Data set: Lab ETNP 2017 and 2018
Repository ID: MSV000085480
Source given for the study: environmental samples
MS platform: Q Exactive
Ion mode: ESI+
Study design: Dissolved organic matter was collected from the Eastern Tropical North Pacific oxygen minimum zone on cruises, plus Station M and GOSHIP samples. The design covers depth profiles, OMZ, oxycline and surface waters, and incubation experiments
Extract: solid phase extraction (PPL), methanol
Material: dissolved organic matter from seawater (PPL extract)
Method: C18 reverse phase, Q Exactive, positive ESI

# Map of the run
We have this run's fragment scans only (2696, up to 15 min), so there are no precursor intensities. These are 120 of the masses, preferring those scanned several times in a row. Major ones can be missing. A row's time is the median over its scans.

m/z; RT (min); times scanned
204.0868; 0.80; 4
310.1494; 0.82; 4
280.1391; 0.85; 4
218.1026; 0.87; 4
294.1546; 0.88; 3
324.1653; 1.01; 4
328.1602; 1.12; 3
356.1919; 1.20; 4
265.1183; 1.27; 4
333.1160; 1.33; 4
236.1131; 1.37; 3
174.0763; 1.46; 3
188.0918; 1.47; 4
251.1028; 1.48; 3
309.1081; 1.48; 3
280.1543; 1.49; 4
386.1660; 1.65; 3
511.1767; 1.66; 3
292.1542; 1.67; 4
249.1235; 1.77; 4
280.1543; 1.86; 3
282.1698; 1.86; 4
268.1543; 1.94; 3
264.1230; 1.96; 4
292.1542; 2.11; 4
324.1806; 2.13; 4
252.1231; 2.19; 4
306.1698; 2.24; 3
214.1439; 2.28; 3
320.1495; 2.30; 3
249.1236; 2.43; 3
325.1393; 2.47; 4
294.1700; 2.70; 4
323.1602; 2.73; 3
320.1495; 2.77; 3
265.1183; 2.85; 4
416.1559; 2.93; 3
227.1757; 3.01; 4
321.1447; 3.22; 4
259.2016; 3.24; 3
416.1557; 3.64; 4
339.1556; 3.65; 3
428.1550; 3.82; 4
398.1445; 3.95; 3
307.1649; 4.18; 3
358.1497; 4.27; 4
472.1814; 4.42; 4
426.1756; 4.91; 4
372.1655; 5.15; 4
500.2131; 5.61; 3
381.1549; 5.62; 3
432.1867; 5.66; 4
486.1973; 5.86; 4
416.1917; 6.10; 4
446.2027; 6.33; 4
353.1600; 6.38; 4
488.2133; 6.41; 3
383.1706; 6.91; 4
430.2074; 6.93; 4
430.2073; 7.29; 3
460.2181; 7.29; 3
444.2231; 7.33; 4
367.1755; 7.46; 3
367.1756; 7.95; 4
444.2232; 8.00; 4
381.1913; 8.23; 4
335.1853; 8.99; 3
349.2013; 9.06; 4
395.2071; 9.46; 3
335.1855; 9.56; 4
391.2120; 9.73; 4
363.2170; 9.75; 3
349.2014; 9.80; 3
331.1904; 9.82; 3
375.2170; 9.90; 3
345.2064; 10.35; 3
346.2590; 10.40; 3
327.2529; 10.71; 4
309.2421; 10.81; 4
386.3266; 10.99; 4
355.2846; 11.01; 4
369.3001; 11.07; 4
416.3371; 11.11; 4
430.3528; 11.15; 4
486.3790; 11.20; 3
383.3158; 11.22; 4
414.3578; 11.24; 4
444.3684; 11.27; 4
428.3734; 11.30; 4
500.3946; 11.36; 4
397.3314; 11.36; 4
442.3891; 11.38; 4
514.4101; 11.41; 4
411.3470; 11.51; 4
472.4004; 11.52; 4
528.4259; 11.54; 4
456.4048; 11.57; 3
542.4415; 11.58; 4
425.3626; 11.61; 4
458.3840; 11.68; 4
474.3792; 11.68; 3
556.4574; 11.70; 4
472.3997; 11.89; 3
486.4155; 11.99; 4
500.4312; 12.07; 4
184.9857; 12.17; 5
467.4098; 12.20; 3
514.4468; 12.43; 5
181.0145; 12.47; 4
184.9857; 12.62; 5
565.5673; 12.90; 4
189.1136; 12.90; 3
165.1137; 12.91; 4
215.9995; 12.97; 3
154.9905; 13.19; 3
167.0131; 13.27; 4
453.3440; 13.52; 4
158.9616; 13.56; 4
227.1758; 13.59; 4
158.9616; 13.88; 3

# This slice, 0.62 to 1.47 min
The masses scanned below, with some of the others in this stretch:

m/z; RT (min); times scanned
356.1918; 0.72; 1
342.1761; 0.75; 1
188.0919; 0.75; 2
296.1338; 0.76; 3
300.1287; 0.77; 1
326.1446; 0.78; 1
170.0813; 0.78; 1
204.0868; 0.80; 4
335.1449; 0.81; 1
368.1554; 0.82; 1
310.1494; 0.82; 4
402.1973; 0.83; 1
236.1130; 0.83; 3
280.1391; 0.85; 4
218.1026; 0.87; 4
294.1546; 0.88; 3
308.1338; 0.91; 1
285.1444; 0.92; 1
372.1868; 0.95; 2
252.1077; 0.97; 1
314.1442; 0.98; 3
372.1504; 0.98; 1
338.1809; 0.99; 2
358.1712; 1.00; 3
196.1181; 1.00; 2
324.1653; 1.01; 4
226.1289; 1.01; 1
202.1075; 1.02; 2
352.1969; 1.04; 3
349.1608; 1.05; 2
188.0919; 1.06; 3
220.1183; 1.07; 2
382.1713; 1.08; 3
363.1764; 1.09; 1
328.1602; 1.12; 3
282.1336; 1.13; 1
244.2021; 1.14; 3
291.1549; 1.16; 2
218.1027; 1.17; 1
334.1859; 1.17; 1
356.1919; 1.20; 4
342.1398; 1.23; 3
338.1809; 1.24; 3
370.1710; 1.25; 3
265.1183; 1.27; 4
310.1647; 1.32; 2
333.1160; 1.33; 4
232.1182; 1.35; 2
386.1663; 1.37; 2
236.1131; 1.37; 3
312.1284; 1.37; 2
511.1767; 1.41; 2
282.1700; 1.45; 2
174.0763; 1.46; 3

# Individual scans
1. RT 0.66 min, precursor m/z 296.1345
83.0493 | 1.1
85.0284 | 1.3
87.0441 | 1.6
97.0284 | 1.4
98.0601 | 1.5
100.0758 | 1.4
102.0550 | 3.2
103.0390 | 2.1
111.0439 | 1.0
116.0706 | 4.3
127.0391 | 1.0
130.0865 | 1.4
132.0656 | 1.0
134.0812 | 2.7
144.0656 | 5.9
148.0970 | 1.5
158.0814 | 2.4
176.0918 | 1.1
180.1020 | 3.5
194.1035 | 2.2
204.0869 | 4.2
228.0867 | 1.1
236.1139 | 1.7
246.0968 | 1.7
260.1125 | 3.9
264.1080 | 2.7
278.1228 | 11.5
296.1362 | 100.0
Neutral losses: H2O to 278.1228, CH4O to 264.1080, 2 H2O to 260.1125, C6H12O6 to 116.0706. Tentative formulas, best first: C11H22NO8+ 0.88. The first would be C11H21NO8 as [M+H]+. Under C11H22NO8+: fragment formulas: 278.1228 C11H20NO7+, 264.1080 C10H18NO7+, 260.1125 C11H18NO6+, 246.0968 C10H16NO6+, 228.0867 C10H14NO5+, 204.0869 C8H14NO5+, 180.1020 C10H14NO2+, 176.0918 C7H14NO4+, 158.0814 C7H12NO3+, 148.0970 C6H14NO3+, 144.0656 C6H10NO3+, 134.0812 C5H12NO3+, 132.0656 C5H10NO3+, 130.0865 C6H12NO2+, 127.0391 C6H7O3+, 116.0706 C5H10NO2+, 111.0439 C6H7O2+, 103.0390 C4H7O3+, 102.0550 C4H8NO2+, 100.0758 C5H10NO+, 98.0601 C5H8NO+, 97.0284 C5H5O2+, 87.0441 C4H7O2+, 85.0284 C4H5O2+, 83.0493 C5H7O+.

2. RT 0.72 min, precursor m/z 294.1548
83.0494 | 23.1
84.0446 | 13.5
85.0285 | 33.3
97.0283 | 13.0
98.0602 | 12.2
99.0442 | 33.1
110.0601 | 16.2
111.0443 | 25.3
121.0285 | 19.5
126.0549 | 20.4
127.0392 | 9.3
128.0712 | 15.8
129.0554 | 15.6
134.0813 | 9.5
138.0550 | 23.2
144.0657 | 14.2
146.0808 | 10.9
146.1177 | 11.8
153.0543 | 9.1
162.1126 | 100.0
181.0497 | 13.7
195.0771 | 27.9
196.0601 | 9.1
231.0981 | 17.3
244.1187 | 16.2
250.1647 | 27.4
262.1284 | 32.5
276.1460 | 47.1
The ion is C12H24NO7+.
Peak assignments: 262.1284: C11H20NO6+ (loss of CH4O); 250.1647: C11H24NO5+ (loss of CO2); 244.1187: C11H18NO5+; 196.0601: C9H10NO4+; 181.0497: C9H9O4+; 162.1126: C7H16NO3+; 153.0543: C8H9O3+; 146.1177: C7H16NO2+; 146.0808: C6H12NO3+; 144.0657: C6H10NO3+; 138.0550: C7H8NO2+; 134.0813: C5H12NO3+; 129.0554: C6H9O3+; 128.0712: C6H10NO2+; 127.0392: C6H7O3+; 126.0549: C6H8NO2+; 121.0285: C7H5O2+; 111.0443: C6H7O2+; 110.0601: C6H8NO+; 99.0442: C5H7O2+; 98.0602: C5H8NO+; 97.0283: C5H5O2+; 85.0285: C4H5O2+; 84.0446: C4H6NO+; 83.0494: C5H7O+

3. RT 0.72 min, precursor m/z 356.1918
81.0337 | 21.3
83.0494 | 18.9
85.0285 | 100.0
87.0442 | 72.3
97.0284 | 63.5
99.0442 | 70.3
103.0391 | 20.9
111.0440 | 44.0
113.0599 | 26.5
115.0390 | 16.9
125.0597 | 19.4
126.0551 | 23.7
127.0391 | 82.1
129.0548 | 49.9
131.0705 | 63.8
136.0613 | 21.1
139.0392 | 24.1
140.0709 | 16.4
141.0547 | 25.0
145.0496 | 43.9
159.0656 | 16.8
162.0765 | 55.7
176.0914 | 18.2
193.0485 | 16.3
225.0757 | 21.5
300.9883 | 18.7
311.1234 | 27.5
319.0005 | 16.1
Tentative composition C14H30NO9+. Another ion of the same compound would help confirm this.
Peak assignments: 225.0757: C11H13O5+; 176.0914: C7H14NO4+; 162.0765: C6H12NO4+; 159.0656: C7H11O4+; 145.0496: C6H9O4+; 141.0547: C7H9O3+; 140.0709: C7H10NO2+; 139.0392: C7H7O3+; 136.0613: C4H10NO4+; 131.0705: C6H11O3+; 129.0548: C6H9O3+; 127.0391: C6H7O3+; 126.0551: C6H8NO2+; 125.0597: C7H9O2+; 115.0390: C5H7O3+; 113.0599: C6H9O2+; 111.0440: C6H7O2+; 103.0391: C4H7O3+; 99.0442: C5H7O2+; 97.0284: C5H5O2+; 87.0442: C4H7O2+; 85.0285: C4H5O2+; 83.0494: C5H7O+; 81.0337: C5H5O+

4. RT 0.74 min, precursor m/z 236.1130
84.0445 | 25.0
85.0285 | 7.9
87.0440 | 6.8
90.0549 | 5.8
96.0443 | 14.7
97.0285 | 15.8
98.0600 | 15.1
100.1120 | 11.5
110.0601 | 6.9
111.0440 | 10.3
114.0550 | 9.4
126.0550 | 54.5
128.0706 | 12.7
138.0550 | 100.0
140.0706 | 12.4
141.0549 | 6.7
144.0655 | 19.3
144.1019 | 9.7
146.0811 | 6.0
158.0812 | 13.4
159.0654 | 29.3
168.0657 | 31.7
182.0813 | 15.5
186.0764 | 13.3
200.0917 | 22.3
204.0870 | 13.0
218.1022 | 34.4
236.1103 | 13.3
[M+H]+ of C9H17NO6; probably Methyl 2-acetamido-2-deoxy-glucopyranoside, COC1OC(CO)C(O)C(O)C1NC(C)=O or a near isomer. Likely class: Organooxygen compounds.
Peak assignments: 236.1103: precursor; 218.1022: C9H16NO5+ (loss of H2O); 204.0870: C8H14NO5+ (loss of CH4O); 200.0917: C9H14NO4+ (loss of 2 H2O); 186.0764: C8H12NO4+; 182.0813: C9H12NO3+ (loss of 3 H2O); 168.0657: C8H10NO3+; 159.0654: C7H11O4+ (loss of C2H7NO2); 158.0812: C7H12NO3+ (loss of C2H6O3); 146.0811: C6H12NO3+ (loss of C3H6O3); 144.1019: C7H14NO2+ (loss of C2H4O4); 144.0655: C6H10NO3+ (loss of C3H8O3); 141.0549: C7H9O3+; 140.0706: C7H10NO2+; 138.0550: C7H8NO2+; 128.0706: C6H10NO2+; 126.0550: C6H8NO2+; 114.0550: C5H8NO2+; 111.0440: C6H7O2+; 110.0601: C6H8NO+; 100.1120: C6H14N+; 98.0600: C5H8NO+; 97.0285: C5H5O2+; 96.0443: C5H6NO+; 90.0549: C3H8NO2+; 87.0440: C4H7O2+; 85.0285: C4H5O2+; 84.0445: C4H6NO+

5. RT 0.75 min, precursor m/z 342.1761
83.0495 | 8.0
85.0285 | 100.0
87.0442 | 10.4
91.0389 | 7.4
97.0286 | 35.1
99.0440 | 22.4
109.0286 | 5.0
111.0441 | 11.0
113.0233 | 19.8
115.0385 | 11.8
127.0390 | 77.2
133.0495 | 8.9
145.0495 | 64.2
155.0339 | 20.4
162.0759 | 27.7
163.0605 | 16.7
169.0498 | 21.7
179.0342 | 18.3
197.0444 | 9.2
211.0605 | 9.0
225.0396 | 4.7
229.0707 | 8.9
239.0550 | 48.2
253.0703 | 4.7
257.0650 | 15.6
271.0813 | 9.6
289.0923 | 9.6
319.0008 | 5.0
The ion is C13H28NO9+.
Peak assignments: 229.0707: C10H13O6+; 211.0605: C10H11O5+; 179.0342: C9H7O4+; 169.0498: C8H9O4+; 163.0605: C6H11O5+; 162.0759: C6H12NO4+; 155.0339: C7H7O4+; 145.0495: C6H9O4+; 133.0495: C5H9O4+; 127.0390: C6H7O3+; 115.0385: C5H7O3+; 113.0233: C5H5O3+; 111.0441: C6H7O2+; 109.0286: C6H5O2+; 99.0440: C5H7O2+; 97.0286: C5H5O2+; 91.0389: C3H7O3+; 87.0442: C4H7O2+; 85.0285: C4H5O2+; 83.0495: C5H7O+

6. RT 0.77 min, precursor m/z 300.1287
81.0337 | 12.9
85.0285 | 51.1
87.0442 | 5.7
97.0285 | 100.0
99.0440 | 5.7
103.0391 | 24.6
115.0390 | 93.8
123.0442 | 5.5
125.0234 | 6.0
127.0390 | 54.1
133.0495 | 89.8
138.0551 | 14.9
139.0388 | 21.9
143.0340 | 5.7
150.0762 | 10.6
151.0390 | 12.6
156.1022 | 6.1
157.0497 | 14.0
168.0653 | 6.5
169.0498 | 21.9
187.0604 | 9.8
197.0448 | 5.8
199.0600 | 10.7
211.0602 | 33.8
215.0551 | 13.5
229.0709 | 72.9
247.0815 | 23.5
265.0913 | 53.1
C10H22NO9+; most likely C10H18O9 as [M+NH4]+. No structure assigned.
Peak assignments: 265.0913: C10H17O8+ (loss of H2O + NH3); 247.0815: C10H15O7+ (loss of 2 H2O + NH3); 229.0709: C10H13O6+; 215.0551: C9H11O6+; 211.0602: C10H11O5+; 199.0600: C9H11O5+; 197.0448: C9H9O5+; 187.0604: C8H11O5+; 169.0498: C8H9O4+; 168.0653: C8H10NO3+; 157.0497: C7H9O4+; 156.1022: C8H14NO2+; 151.0390: C8H7O3+; 150.0762: C5H12NO4+; 143.0340: C6H7O4+; 139.0388: C7H7O3+; 133.0495: C5H9O4+; 127.0390: C6H7O3+; 125.0234: C6H5O3+; 123.0442: C7H7O2+; 115.0390: C5H7O3+; 103.0391: C4H7O3+; 99.0440: C5H7O2+; 97.0285: C5H5O2+; 87.0442: C4H7O2+; 85.0285: C4H5O2+; 81.0337: C5H5O+

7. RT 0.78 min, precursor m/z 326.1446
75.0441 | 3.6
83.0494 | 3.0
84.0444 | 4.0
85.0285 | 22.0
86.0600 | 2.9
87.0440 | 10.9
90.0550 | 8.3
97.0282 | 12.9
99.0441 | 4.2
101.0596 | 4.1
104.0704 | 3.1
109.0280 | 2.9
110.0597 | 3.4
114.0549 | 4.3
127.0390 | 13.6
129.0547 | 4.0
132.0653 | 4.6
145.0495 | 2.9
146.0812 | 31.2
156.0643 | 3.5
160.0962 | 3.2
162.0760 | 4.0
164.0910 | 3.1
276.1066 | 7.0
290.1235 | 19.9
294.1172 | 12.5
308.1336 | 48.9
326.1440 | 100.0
C12H24NO9+; most likely C12H23NO9 as [M+H]+. No structure assigned.
Peak assignments: 326.1440: precursor; 308.1336: C12H22NO8+ (loss of H2O); 294.1172: C11H20NO8+ (loss of CH4O); 290.1235: C12H20NO7+ (loss of 2 H2O); 164.0910: C6H14NO4+; 162.0760: C6H12NO4+; 160.0962: C7H14NO3+; 146.0812: C6H12NO3+; 145.0495: C6H9O4+; 132.0653: C5H10NO3+; 129.0547: C6H9O3+; 127.0390: C6H7O3+; 114.0549: C5H8NO2+; 110.0597: C6H8NO+; 109.0280: C6H5O2+; 104.0704: C4H10NO2+; 101.0596: C5H9O2+; 99.0441: C5H7O2+; 97.0282: C5H5O2+; 90.0550: C3H8NO2+; 87.0440: C4H7O2+; 86.0600: C4H8NO+; 85.0285: C4H5O2+; 84.0444: C4H6NO+; 83.0494: C5H7O+; 75.0441: C3H7O2+

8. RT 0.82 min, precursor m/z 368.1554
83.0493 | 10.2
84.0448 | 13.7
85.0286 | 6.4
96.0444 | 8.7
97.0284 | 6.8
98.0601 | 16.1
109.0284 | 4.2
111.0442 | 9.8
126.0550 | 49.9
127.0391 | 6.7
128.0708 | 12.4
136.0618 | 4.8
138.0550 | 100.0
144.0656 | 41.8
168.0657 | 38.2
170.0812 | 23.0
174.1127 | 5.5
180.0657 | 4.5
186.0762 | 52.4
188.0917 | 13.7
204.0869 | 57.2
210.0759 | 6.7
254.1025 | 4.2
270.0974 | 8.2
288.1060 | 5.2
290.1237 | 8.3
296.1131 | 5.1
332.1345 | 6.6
C14H26NO10+; most likely C14H25NO10 as [M+H]+. No structure assigned.
Peak assignments: 332.1345: C14H22NO8+ (loss of 2 H2O); 296.1131: C14H18NO6+; 290.1237: C12H20NO7+ (loss of C2H6O3); 270.0974: C12H16NO6+; 254.1025: C12H16NO5+; 204.0869: C8H14NO5+; 188.0917: C8H14NO4+; 186.0762: C8H12NO4+; 180.0657: C9H10NO3+; 174.1127: C8H16NO3+; 170.0812: C8H12NO3+; 168.0657: C8H10NO3+; 144.0656: C6H10NO3+; 138.0550: C7H8NO2+; 128.0708: C6H10NO2+; 127.0391: C6H7O3+; 126.0550: C6H8NO2+; 111.0442: C6H7O2+; 109.0284: C6H5O2+; 98.0601: C5H8NO+; 97.0284: C5H5O2+; 96.0444: C5H6NO+; 85.0286: C4H5O2+; 84.0448: C4H6NO+; 83.0493: C5H7O+

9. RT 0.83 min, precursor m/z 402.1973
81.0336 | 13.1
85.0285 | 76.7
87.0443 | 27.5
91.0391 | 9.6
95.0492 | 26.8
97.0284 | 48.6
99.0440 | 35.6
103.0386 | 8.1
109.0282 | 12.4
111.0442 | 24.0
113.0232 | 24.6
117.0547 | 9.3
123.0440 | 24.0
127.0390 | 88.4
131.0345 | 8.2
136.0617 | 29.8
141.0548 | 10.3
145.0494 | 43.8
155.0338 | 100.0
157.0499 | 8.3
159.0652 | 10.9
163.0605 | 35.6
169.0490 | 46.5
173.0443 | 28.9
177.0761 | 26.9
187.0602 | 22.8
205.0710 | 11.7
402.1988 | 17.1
Tentative composition C15H32NO11+.
Peak assignments: 402.1988: precursor; 205.0710: C8H13O6+; 187.0602: C8H11O5+; 177.0761: C7H13O5+; 173.0443: C7H9O5+; 169.0490: C8H9O4+; 163.0605: C6H11O5+; 159.0652: C7H11O4+; 157.0499: C7H9O4+; 155.0338: C7H7O4+; 145.0494: C6H9O4+; 141.0548: C7H9O3+; 131.0345: C5H7O4+; 127.0390: C6H7O3+; 123.0440: C7H7O2+; 117.0547: C5H9O3+; 113.0232: C5H5O3+; 111.0442: C6H7O2+; 109.0282: C6H5O2+; 103.0386: C4H7O3+; 99.0440: C5H7O2+; 97.0284: C5H5O2+; 95.0492: C6H7O+; 91.0391: C3H7O3+; 87.0443: C4H7O2+; 85.0285: C4H5O2+; 81.0336: C5H5O+

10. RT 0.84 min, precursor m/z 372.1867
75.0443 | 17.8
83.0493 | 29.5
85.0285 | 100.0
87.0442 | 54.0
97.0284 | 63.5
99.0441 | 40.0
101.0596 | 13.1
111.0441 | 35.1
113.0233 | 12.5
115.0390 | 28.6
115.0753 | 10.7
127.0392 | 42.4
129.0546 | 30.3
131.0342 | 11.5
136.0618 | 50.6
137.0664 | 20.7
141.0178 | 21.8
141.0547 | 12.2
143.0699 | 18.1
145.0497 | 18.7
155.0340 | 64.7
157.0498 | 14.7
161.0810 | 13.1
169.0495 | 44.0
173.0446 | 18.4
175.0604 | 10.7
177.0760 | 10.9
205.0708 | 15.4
C14H30NO10+; most likely C14H26O10 as [M+NH4]+. No structure assigned. Likely class: Organooxygen compounds.
Peak assignments: 177.0760: C7H13O5+; 175.0604: C7H11O5+; 173.0446: C7H9O5+; 169.0495: C8H9O4+; 161.0810: C7H13O4+; 157.0498: C7H9O4+; 155.0340: C7H7O4+; 145.0497: C6H9O4+; 143.0699: C7H11O3+; 141.0547: C7H9O3+; 141.0178: C6H5O4+; 131.0342: C5H7O4+; 129.0546: C6H9O3+; 127.0392: C6H7O3+; 115.0753: C6H11O2+; 115.0390: C5H7O3+; 113.0233: C5H5O3+; 111.0441: C6H7O2+; 101.0596: C5H9O2+; 99.0441: C5H7O2+; 97.0284: C5H5O2+; 87.0442: C4H7O2+; 85.0285: C4H5O2+; 83.0493: C5H7O+; 75.0443: C3H7O2+

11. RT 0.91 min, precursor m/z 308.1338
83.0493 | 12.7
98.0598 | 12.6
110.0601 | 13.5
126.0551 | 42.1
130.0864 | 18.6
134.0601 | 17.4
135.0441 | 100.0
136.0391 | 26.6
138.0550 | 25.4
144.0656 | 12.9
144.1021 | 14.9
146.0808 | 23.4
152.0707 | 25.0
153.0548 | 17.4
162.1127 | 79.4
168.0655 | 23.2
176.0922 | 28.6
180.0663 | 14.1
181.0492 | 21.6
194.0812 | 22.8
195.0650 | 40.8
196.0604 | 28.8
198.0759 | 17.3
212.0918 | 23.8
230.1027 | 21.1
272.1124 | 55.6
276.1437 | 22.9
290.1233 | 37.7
The ion is C12H22NO8+. Likely class: Organooxygen compounds.
Peak assignments: 290.1233: C12H20NO7+ (loss of H2O); 272.1124: C12H18NO6+ (loss of 2 H2O); 230.1027: C10H16NO5+ (loss of C2H6O3); 212.0918: C10H14NO4+; 198.0759: C9H12NO4+; 196.0604: C9H10NO4+; 195.0650: C10H11O4+; 194.0812: C10H12NO3+; 181.0492: C9H9O4+; 180.0663: C9H10NO3+; 176.0922: C7H14NO4+; 168.0655: C8H10NO3+; 162.1127: C7H16NO3+; 153.0548: C8H9O3+; 152.0707: C8H10NO2+; 146.0808: C6H12NO3+; 144.1021: C7H14NO2+; 144.0656: C6H10NO3+; 138.0550: C7H8NO2+; 136.0391: C7H6NO2+; 135.0441: C8H7O2+; 134.0601: C8H8NO+; 130.0864: C6H12NO2+; 126.0551: C6H8NO2+; 110.0601: C6H8NO+; 98.0598: C5H8NO+; 83.0493: C5H7O+

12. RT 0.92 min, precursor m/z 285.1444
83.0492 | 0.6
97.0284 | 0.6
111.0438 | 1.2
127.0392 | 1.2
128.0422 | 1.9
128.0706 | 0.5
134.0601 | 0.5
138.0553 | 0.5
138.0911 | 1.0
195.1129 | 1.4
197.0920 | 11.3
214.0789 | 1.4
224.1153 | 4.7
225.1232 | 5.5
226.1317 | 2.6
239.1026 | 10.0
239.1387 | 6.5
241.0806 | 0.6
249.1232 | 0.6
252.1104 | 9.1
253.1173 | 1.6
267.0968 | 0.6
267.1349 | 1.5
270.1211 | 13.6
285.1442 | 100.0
The ion is C13H21N2O5+. Likely class: Carboxylic acids and derivatives.
Peak assignments: 285.1442: precursor; 270.1211: C12H18N2O5+•; 267.1349: C13H19N2O4+ (loss of H2O); 253.1173: C12H17N2O4+ (loss of CH4O); 252.1104: C12H16N2O4+•; 249.1232: C13H17N2O3+ (loss of 2 H2O); 239.1387: C12H19N2O3+ (loss of CH2O2); 239.1026: C11H15N2O4+ (loss of C2H6O); 226.1317: C11H18N2O3+•; 225.1232: C11H17N2O3+ (loss of C2H4O2); 224.1153: C11H16N2O3+•; 197.0920: C9H13N2O3+ (loss of C4H8O2); 195.1129: C10H15N2O2+ (loss of C3H6O3); 138.0911: C8H12NO+; 138.0553: C7H8NO2+; 127.0392: C6H7O3+; 111.0438: C6H7O2+; 97.0284: C5H5O2+; 83.0492: C5H7O+

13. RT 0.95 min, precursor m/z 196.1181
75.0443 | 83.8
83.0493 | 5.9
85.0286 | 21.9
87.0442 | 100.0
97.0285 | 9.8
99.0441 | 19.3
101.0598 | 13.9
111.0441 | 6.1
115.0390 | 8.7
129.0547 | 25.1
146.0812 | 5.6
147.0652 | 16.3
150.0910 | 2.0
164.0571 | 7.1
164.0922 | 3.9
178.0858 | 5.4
The ion is C7H18NO5+. Likely class: Organooxygen compounds.
Peak assignments: 147.0652: C6H11O4+; 129.0547: C6H9O3+; 115.0390: C5H7O3+; 111.0441: C6H7O2+; 101.0598: C5H9O2+; 99.0441: C5H7O2+; 97.0285: C5H5O2+; 87.0442: C4H7O2+; 85.0286: C4H5O2+; 83.0493: C5H7O+; 75.0443: C3H7O2+

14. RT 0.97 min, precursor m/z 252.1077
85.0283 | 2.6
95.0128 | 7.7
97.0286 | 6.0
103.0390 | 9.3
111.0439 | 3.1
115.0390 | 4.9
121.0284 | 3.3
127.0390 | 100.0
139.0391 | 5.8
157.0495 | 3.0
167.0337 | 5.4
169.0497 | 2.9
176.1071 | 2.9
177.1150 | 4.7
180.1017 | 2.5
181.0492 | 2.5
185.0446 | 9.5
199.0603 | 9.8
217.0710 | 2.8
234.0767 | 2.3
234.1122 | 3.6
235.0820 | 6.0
C9H18NO7+; most likely C9H14O7 as [M+NH4]+. No structure assigned.
Peak assignments: 235.0820: C9H15O7+ (loss of NH3); 199.0603: C9H11O5+ (loss of 2 H2O + NH3); 185.0446: C8H9O5+; 167.0337: C8H7O4+; 139.0391: C7H7O3+; 127.0390: C6H7O3+; 115.0390: C5H7O3+; 103.0390: C4H7O3+; 97.0286: C5H5O2+; 95.0128: C5H3O2+

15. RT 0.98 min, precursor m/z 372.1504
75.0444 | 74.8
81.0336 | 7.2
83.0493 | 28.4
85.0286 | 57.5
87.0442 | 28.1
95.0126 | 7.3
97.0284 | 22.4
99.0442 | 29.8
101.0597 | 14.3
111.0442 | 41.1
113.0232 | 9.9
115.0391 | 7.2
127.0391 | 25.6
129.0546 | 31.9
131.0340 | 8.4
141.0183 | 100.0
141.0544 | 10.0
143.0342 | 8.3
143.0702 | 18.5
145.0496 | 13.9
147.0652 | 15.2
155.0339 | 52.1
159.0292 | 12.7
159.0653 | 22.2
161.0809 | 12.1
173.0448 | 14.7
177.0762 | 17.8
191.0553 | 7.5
Tentatively COC1OC(C(=O)O)C(OC2OC(C)C(O)C(O)C2O)C(O)C1O or a related isomer (C13H22O11, [M+NH4]+). Likely class: Organooxygen compounds.
Peak assignments: 191.0553: C7H11O6+; 177.0762: C7H13O5+; 173.0448: C7H9O5+; 161.0809: C7H13O4+; 159.0653: C7H11O4+; 159.0292: C6H7O5+; 155.0339: C7H7O4+; 147.0652: C6H11O4+; 145.0496: C6H9O4+; 143.0702: C7H11O3+; 143.0342: C6H7O4+; 141.0544: C7H9O3+; 141.0183: C6H5O4+; 131.0340: C5H7O4+; 129.0546: C6H9O3+; 127.0391: C6H7O3+; 115.0391: C5H7O3+; 113.0232: C5H5O3+; 111.0442: C6H7O2+; 101.0597: C5H9O2+; 99.0442: C5H7O2+; 97.0284: C5H5O2+; 95.0126: C5H3O2+; 87.0442: C4H7O2+; 85.0286: C4H5O2+; 83.0493: C5H7O+; 81.0336: C5H5O+; 75.0444: C3H7O2+

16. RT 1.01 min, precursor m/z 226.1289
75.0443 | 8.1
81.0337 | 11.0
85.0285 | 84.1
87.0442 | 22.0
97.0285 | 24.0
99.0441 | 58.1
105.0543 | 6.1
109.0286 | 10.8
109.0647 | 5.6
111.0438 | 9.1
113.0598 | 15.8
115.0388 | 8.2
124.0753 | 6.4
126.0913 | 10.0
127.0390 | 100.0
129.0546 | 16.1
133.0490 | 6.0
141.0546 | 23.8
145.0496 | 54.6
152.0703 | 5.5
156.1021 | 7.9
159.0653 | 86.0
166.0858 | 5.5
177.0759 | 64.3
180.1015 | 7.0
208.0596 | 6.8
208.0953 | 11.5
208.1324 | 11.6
C8H20NO6+; most likely C8H16O6 as [M+NH4]+. No structure assigned.
Peak assignments: 177.0759: C7H13O5+; 159.0653: C7H11O4+; 145.0496: C6H9O4+; 141.0546: C7H9O3+; 133.0490: C5H9O4+; 129.0546: C6H9O3+; 127.0390: C6H7O3+; 115.0388: C5H7O3+; 113.0598: C6H9O2+; 111.0438: C6H7O2+; 109.0647: C7H9O+; 109.0286: C6H5O2+; 105.0543: C4H9O3+; 99.0441: C5H7O2+; 97.0285: C5H5O2+; 87.0442: C4H7O2+; 85.0285: C4H5O2+; 81.0337: C5H5O+; 75.0443: C3H7O2+

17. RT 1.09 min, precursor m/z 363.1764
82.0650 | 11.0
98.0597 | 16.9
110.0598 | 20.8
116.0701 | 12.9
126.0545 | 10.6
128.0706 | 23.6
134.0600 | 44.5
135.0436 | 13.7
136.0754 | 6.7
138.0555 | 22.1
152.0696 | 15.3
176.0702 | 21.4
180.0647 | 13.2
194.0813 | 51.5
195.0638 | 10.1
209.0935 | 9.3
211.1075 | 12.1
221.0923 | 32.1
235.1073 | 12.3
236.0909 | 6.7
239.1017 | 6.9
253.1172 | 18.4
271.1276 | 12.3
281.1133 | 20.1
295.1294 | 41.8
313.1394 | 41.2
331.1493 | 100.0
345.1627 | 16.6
C15H27N2O8+; most likely C15H26N2O8 as [M+H]+. No structure assigned. Likely class: Organooxygen compounds.
Peak assignments: 331.1493: C14H23N2O7+ (loss of CH4O); 313.1394: C14H21N2O6+; 295.1294: C14H19N2O5+; 281.1133: C13H17N2O5+; 236.0909: C12H14NO4+; 235.1073: C12H15N2O3+; 211.1075: C10H15N2O3+; 194.0813: C10H12NO3+; 180.0647: C9H10NO3+; 176.0702: C10H10NO2+; 138.0555: C7H8NO2+; 136.0754: C8H10NO+; 135.0436: C8H7O2+; 134.0600: C8H8NO+; 128.0706: C6H10NO2+; 126.0545: C6H8NO2+; 116.0701: C5H10NO2+; 110.0598: C6H8NO+; 98.0597: C5H8NO+; 82.0650: C5H8N+

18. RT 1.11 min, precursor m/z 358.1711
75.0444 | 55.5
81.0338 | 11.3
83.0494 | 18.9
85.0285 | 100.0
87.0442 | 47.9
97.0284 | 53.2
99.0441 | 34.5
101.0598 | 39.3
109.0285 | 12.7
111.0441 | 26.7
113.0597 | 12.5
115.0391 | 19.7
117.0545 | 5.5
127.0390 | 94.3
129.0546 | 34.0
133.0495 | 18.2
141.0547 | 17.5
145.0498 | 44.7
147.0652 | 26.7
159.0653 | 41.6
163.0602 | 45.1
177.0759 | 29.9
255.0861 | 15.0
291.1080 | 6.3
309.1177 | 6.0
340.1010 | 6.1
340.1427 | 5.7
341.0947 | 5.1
C13H28NO10+; most likely C13H24O10 as [M+NH4]+. No structure assigned. Likely class: Organooxygen compounds.
Peak assignments: 309.1177: C12H21O9+; 291.1080: C12H19O8+; 255.0861: C12H15O6+; 177.0759: C7H13O5+; 163.0602: C6H11O5+; 159.0653: C7H11O4+; 147.0652: C6H11O4+; 145.0498: C6H9O4+; 141.0547: C7H9O3+; 133.0495: C5H9O4+; 129.0546: C6H9O3+; 127.0390: C6H7O3+; 117.0545: C5H9O3+; 115.0391: C5H7O3+; 113.0597: C6H9O2+; 111.0441: C6H7O2+; 109.0285: C6H5O2+; 101.0598: C5H9O2+; 99.0441: C5H7O2+; 97.0284: C5H5O2+; 87.0442: C4H7O2+; 85.0285: C4H5O2+; 83.0494: C5H7O+; 81.0338: C5H5O+; 75.0444: C3H7O2+

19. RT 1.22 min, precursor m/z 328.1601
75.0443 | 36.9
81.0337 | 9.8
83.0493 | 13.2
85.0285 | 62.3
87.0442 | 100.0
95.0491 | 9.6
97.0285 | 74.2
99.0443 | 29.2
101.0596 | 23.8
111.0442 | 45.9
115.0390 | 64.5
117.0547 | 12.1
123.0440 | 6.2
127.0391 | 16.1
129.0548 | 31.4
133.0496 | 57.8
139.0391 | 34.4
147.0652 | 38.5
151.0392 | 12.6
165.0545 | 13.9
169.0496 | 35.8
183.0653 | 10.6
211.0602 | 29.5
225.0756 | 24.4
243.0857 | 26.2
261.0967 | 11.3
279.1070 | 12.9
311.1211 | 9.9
C12H26NO9+; most likely C12H22O9 as [M+NH4]+. No structure assigned.
Peak assignments: 279.1070: C11H19O8+; 261.0967: C11H17O7+; 243.0857: C11H15O6+; 225.0756: C11H13O5+; 211.0602: C10H11O5+; 183.0653: C9H11O4+; 169.0496: C8H9O4+; 165.0545: C9H9O3+; 151.0392: C8H7O3+; 147.0652: C6H11O4+; 139.0391: C7H7O3+; 133.0496: C5H9O4+; 129.0548: C6H9O3+; 127.0391: C6H7O3+; 123.0440: C7H7O2+; 117.0547: C5H9O3+; 115.0390: C5H7O3+; 111.0442: C6H7O2+; 101.0596: C5H9O2+; 99.0443: C5H7O2+; 97.0285: C5H5O2+; 95.0491: C6H7O+; 87.0442: C4H7O2+; 85.0285: C4H5O2+; 83.0493: C5H7O+; 81.0337: C5H5O+; 75.0443: C3H7O2+

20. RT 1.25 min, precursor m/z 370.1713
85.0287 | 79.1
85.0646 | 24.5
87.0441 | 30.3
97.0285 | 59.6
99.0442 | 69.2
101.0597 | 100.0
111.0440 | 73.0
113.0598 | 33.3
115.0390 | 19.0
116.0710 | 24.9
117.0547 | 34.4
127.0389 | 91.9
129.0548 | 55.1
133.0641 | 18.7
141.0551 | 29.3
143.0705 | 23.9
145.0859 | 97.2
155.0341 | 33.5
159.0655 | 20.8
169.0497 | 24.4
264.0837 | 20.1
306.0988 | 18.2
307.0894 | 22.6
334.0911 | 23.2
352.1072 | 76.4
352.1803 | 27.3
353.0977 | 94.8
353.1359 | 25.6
The ion is C14H28NO10+.
Peak assignments: 169.0497: C8H9O4+; 159.0655: C7H11O4+; 155.0341: C7H7O4+; 145.0859: C7H13O3+; 143.0705: C7H11O3+; 141.0551: C7H9O3+; 133.0641: C9H9O+; 129.0548: C6H9O3+; 127.0389: C6H7O3+; 117.0547: C5H9O3+; 115.0390: C5H7O3+; 113.0598: C6H9O2+; 111.0440: C6H7O2+; 101.0597: C5H9O2+; 99.0442: C5H7O2+; 97.0285: C5H5O2+; 87.0441: C4H7O2+; 85.0646: C5H9O+; 85.0287: C4H5O2+

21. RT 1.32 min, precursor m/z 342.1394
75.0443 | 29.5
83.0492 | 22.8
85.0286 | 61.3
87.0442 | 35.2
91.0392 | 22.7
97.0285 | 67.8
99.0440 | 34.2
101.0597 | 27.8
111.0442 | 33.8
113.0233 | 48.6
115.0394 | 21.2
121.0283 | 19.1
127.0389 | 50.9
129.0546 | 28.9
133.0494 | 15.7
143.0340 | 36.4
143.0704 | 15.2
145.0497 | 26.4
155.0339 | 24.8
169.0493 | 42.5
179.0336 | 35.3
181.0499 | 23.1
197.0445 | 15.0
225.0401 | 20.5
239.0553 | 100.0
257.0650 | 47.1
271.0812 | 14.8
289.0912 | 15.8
C12H24NO10+; most likely C12H20O10 as [M+NH4]+. No structure assigned.
Peak assignments: 289.0912: C12H17O8+ (loss of 2 H2O + NH3); 271.0812: C12H15O7+; 257.0650: C11H13O7+; 239.0553: C11H11O6+; 225.0401: C10H9O6+; 197.0445: C9H9O5+; 181.0499: C9H9O4+; 179.0336: C9H7O4+; 169.0493: C8H9O4+; 155.0339: C7H7O4+; 145.0497: C6H9O4+; 143.0704: C7H11O3+; 143.0340: C6H7O4+; 133.0494: C5H9O4+; 129.0546: C6H9O3+; 127.0389: C6H7O3+; 121.0283: C7H5O2+; 115.0394: C5H7O3+; 113.0233: C5H5O3+; 111.0442: C6H7O2+; 101.0597: C5H9O2+; 99.0440: C5H7O2+; 97.0285: C5H5O2+; 91.0392: C3H7O3+; 87.0442: C4H7O2+; 85.0286: C4H5O2+; 83.0492: C5H7O+; 75.0443: C3H7O2+

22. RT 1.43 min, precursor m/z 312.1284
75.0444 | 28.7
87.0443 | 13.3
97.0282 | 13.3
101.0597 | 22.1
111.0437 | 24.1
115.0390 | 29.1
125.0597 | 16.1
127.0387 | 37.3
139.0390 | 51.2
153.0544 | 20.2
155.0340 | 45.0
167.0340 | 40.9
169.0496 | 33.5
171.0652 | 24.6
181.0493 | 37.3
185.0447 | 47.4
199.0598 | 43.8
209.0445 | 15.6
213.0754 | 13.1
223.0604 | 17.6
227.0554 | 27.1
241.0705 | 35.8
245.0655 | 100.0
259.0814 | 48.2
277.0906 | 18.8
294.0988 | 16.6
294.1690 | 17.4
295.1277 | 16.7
C11H22NO9+; most likely C11H18O9 as [M+NH4]+. No structure assigned.
Peak assignments: 259.0814: C11H15O7+ (loss of 2 H2O + NH3); 245.0655: C10H13O7+; 241.0705: C11H13O6+; 227.0554: C10H11O6+; 223.0604: C11H11O5+; 213.0754: C10H13O5+; 209.0445: C10H9O5+; 199.0598: C9H11O5+; 185.0447: C8H9O5+; 181.0493: C9H9O4+; 171.0652: C8H11O4+; 169.0496: C8H9O4+; 167.0340: C8H7O4+; 155.0340: C7H7O4+; 153.0544: C8H9O3+; 139.0390: C7H7O3+; 127.0387: C6H7O3+; 125.0597: C7H9O2+; 115.0390: C5H7O3+; 111.0437: C6H7O2+; 101.0597: C5H9O2+; 97.0282: C5H5O2+; 87.0443: C4H7O2+; 75.0444: C3H7O2+

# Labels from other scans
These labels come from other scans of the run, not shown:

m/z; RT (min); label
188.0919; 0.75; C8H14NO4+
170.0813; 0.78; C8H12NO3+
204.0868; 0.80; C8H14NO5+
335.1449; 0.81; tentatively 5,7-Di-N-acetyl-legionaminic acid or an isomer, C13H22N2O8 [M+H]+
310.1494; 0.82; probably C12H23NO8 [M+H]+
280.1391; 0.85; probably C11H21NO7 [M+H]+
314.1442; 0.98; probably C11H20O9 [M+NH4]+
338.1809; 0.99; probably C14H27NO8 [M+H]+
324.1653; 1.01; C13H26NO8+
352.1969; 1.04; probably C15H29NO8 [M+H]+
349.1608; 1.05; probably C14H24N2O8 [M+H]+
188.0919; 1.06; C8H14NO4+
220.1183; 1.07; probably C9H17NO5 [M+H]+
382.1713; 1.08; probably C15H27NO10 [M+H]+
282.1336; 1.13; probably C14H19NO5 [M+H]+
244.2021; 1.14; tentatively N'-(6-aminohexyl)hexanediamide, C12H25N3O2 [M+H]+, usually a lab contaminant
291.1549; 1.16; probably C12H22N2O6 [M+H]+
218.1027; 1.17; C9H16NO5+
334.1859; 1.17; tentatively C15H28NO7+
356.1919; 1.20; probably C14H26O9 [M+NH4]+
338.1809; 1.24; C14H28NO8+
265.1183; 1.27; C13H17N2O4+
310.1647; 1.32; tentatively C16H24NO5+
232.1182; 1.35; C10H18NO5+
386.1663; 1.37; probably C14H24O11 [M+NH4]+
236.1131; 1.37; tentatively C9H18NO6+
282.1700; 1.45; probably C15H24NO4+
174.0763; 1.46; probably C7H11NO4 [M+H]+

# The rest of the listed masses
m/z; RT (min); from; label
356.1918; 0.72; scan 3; tentatively C14H30NO9+
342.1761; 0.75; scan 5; C13H28NO9+
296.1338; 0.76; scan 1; not assigned
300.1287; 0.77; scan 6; probably C10H18O9 [M+NH4]+
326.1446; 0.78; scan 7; probably C12H23NO9 [M+H]+
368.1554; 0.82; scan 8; probably C14H25NO10 [M+H]+
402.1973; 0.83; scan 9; tentatively C15H32NO11+
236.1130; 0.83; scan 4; likely Methyl 2-acetamido-2-deoxy-glucopyranoside or an isomer, C9H17NO6 [M+H]+
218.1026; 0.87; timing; probably [M+H-H2O]+ of the molecule that gives 236.1130 (likely Methyl 2-acetamido-2-deoxy-glucopyranoside or an isomer)
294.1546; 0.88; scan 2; C12H24NO7+
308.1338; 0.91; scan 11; C12H22NO8+
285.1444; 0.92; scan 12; C13H21N2O5+
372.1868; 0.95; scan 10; probably C14H26O10 [M+NH4]+
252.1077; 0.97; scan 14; probably C9H14O7 [M+NH4]+
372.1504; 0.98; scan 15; tentatively COC1OC(C(=O)O)C(OC2OC(C)C(O)C(O)C2O)C(O)C1O or an isomer, C13H22O11 [M+NH4]+
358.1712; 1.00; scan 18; probably C13H24O10 [M+NH4]+
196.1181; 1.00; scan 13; C7H18NO5+
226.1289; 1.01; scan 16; probably C8H16O6 [M+NH4]+
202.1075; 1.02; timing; probably [M+H-H2O]+ of the molecule that gives 220.1183 (C9H17NO5)
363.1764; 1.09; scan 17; probably C15H26N2O8 [M+H]+
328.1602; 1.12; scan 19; probably C12H22O9 [M+NH4]+
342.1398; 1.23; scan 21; probably C12H20O10 [M+NH4]+
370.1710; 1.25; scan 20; C14H28NO10+
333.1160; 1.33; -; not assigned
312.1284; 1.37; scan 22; probably C11H18O9 [M+NH4]+
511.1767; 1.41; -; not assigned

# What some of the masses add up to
- At 0.83 min, 2 masses probably come from one molecule, likely Methyl 2-acetamido-2-deoxy-glucopyranoside or an isomer (C9H17NO6): 236.1130 [M+H]+ and 218.1026 [M+H-H2O]+.
- At 1.07 min, 2 masses probably come from one molecule, C9H17NO5: 220.1183 [M+H]+ and 202.1075 [M+H-H2O]+.